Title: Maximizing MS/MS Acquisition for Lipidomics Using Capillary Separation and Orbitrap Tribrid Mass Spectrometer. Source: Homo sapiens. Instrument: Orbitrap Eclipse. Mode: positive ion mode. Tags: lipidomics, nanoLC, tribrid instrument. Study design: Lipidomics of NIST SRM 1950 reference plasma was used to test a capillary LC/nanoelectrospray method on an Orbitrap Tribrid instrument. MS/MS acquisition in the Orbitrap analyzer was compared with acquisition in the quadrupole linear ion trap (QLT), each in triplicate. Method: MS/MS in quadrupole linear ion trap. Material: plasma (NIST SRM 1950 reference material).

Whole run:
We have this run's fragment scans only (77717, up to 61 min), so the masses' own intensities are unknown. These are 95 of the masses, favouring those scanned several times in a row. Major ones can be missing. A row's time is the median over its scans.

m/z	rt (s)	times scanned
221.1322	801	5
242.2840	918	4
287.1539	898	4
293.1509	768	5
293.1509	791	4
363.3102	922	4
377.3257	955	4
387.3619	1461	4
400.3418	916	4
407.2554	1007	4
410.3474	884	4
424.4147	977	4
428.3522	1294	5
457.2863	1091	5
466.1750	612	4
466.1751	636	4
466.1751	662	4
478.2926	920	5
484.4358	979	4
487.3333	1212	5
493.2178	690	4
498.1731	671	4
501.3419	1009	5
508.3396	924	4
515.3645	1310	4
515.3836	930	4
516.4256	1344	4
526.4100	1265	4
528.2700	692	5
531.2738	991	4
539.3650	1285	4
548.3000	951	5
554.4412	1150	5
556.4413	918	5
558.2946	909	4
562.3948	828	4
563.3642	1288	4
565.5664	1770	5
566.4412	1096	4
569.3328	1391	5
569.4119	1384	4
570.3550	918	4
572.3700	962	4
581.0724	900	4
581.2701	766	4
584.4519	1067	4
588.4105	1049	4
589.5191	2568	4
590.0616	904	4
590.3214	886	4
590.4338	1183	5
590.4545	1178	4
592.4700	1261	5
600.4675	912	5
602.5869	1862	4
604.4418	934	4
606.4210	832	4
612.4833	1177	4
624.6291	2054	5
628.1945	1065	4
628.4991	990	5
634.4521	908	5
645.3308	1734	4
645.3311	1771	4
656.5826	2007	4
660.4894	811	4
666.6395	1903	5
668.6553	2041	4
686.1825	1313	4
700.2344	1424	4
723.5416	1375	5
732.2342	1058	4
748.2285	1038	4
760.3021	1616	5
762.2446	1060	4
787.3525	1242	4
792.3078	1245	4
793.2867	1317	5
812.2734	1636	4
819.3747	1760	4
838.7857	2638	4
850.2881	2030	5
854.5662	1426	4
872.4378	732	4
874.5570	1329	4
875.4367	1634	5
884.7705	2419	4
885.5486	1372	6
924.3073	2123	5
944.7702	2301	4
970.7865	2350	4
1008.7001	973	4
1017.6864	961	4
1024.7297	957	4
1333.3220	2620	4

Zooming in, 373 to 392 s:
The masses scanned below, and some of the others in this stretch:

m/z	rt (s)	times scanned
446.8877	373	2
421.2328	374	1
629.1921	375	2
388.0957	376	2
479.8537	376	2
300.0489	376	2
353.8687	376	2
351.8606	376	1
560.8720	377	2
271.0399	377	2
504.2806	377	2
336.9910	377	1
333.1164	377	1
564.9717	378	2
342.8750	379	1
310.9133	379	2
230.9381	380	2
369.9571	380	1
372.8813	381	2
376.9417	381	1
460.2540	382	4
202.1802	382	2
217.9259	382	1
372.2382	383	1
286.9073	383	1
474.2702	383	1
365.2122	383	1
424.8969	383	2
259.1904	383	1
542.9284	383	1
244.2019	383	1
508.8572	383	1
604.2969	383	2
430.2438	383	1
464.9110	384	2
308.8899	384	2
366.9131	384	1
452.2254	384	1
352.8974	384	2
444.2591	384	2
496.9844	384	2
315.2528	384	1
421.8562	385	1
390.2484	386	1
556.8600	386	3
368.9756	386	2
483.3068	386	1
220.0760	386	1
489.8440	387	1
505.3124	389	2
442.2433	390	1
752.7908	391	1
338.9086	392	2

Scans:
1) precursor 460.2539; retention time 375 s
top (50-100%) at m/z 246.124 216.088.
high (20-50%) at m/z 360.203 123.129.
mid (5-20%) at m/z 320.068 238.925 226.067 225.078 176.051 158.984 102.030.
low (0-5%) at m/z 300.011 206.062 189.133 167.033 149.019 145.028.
Best ion formula, uncertain: C22H38NO9+. This scan alone may not settle the call.

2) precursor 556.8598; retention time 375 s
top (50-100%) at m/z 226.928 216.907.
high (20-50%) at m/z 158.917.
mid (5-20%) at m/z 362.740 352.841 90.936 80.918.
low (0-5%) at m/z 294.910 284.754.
Likely inorganic or metal-containing ion.

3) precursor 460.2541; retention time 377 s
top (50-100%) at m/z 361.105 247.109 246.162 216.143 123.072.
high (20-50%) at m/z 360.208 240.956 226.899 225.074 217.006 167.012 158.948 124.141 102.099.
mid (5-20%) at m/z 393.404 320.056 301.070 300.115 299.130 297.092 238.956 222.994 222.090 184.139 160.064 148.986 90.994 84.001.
Best ion formula, uncertain: C22H38NO9+. This scan alone may not settle the call. Much of the strong signal is not assigned to this ion.

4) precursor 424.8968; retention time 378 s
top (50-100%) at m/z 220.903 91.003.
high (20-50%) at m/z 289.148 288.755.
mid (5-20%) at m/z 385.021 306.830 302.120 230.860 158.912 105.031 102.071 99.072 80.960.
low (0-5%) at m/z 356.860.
Likely inorganic or metal-containing ion. This scan alone may not settle the call.

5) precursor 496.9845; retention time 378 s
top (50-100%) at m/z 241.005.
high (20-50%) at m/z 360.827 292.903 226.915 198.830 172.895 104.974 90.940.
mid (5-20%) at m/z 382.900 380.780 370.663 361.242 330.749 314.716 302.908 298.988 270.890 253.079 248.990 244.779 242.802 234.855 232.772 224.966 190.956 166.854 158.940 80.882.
Likely inorganic or metal-containing ion.

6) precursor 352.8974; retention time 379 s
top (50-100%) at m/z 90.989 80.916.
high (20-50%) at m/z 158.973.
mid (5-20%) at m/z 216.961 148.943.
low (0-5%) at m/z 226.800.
Likely inorganic or metal-containing ion. This scan alone may not settle the call.

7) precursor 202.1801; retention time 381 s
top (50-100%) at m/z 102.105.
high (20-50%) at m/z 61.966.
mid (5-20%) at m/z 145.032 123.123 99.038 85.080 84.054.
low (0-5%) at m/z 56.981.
Best ion formula, uncertain: C11H24NO2+. This scan alone may not settle the call.

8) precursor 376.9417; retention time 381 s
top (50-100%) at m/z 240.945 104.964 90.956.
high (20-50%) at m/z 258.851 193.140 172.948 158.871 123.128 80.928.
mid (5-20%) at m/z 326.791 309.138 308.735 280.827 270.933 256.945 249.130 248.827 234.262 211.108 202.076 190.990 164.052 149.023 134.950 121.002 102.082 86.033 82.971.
Likely inorganic or metal-containing ion.

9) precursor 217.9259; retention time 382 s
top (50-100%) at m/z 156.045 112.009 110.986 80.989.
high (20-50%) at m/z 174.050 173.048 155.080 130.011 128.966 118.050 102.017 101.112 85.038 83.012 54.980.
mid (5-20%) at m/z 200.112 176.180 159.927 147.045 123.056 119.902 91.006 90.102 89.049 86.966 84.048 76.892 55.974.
No confident match or formula.

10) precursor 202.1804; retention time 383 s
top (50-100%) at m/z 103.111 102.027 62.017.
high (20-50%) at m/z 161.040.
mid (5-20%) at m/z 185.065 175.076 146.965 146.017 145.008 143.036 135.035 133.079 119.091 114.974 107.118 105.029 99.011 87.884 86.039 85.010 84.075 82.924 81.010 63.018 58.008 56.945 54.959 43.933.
Best ion formula, uncertain: C11H24NO2+. Much of the strong signal is not assigned to this ion.

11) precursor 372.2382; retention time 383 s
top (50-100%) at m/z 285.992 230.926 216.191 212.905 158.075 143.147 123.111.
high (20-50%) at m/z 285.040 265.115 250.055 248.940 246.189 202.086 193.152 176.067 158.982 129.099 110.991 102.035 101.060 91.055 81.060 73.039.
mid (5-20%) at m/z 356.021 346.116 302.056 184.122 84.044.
Unknown.

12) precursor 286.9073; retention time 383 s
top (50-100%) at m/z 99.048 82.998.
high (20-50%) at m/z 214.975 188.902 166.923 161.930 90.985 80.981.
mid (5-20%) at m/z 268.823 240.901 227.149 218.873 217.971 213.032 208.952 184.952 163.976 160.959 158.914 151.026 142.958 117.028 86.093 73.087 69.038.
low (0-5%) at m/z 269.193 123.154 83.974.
Likely inorganic or metal-containing ion.

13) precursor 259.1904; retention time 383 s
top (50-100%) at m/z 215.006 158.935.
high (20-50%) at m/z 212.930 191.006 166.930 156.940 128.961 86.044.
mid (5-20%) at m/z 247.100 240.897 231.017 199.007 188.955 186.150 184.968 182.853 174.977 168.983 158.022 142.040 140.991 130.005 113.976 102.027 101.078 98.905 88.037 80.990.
Best ion formula, uncertain: C14H27O4+. Much of the strong signal is not assigned to this ion.

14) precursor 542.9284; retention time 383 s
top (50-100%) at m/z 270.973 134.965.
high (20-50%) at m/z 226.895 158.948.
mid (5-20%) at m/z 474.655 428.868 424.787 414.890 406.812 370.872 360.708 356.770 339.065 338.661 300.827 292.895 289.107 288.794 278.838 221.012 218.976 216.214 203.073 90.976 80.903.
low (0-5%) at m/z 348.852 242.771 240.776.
Likely inorganic or metal-containing ion.

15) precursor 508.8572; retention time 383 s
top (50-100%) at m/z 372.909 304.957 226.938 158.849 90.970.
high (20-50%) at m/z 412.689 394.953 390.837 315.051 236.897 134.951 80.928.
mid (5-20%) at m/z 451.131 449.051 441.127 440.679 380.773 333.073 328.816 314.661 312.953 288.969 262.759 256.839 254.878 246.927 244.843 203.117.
Likely inorganic or metal-containing ion.

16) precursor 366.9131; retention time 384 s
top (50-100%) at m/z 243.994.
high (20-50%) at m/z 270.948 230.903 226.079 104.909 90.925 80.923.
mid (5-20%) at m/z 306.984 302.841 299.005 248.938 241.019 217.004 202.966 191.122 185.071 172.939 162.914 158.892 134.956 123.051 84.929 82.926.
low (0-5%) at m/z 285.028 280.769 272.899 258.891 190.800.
Likely inorganic or metal-containing ion.

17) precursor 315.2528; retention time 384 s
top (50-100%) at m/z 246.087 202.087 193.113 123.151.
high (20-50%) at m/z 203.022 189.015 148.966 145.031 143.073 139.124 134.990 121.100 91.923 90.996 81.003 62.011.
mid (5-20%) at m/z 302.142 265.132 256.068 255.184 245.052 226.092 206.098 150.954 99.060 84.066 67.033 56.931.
Best ion formula, uncertain: C18H35O4+. Much of the strong signal is not assigned to this ion.

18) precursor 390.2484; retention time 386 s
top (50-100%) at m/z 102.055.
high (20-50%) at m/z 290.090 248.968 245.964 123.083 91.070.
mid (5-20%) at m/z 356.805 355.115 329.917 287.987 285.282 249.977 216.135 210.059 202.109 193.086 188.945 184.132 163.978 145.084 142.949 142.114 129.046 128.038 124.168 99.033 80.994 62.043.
Best ion formula, uncertain: C19H36NO7+. Much of the strong signal is not assigned to this ion.

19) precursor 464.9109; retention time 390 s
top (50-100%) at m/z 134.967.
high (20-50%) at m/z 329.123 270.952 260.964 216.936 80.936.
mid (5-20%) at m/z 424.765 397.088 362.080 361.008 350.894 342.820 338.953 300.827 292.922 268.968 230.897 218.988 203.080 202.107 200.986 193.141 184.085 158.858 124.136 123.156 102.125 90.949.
Likely inorganic or metal-containing ion.

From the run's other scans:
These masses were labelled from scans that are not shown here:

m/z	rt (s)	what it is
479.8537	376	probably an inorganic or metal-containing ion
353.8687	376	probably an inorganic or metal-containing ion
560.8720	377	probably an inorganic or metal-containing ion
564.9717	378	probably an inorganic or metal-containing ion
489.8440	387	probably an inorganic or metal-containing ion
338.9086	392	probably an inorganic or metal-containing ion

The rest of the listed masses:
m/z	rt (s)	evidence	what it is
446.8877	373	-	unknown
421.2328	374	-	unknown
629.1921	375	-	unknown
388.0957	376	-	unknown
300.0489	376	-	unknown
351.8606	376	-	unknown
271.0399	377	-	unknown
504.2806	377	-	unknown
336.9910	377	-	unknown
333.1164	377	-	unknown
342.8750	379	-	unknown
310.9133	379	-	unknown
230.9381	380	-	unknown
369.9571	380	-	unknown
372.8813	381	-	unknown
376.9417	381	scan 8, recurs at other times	probably an inorganic or metal-containing ion (perhaps background, or a peak's tail)
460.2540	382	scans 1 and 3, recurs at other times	tentatively C22H38NO9+ (perhaps background, or a peak's tail)
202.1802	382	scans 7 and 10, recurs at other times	tentatively C11H24NO2+ (perhaps background, or a peak's tail)
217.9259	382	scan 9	unknown
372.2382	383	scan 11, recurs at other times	unknown (perhaps background, or a peak's tail)
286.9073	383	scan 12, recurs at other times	probably an inorganic or metal-containing ion (perhaps background, or a peak's tail)
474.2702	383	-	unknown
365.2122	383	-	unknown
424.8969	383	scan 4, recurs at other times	probably an inorganic or metal-containing ion (perhaps background, or a peak's tail)
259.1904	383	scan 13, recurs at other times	tentatively C14H27O4+ (the spectrum may be mixed) (perhaps background, or a peak's tail)
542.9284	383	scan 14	probably an inorganic or metal-containing ion
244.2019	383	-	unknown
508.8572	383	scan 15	probably an inorganic or metal-containing ion
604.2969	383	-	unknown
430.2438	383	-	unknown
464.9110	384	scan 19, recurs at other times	probably an inorganic or metal-containing ion (perhaps background, or a peak's tail)
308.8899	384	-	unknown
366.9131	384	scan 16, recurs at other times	probably an inorganic or metal-containing ion (perhaps background, or a peak's tail)
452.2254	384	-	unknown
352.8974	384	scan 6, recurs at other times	probably an inorganic or metal-containing ion (perhaps background, or a peak's tail)
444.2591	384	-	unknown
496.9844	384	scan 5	probably an inorganic or metal-containing ion
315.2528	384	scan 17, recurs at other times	tentatively C18H35O4+ (the spectrum may be mixed) (perhaps background, or a peak's tail)
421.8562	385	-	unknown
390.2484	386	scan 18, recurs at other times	tentatively C19H36NO7+ (the spectrum may be mixed) (perhaps background, or a peak's tail)
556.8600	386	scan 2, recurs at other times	probably an inorganic or metal-containing ion (perhaps background, or a peak's tail)
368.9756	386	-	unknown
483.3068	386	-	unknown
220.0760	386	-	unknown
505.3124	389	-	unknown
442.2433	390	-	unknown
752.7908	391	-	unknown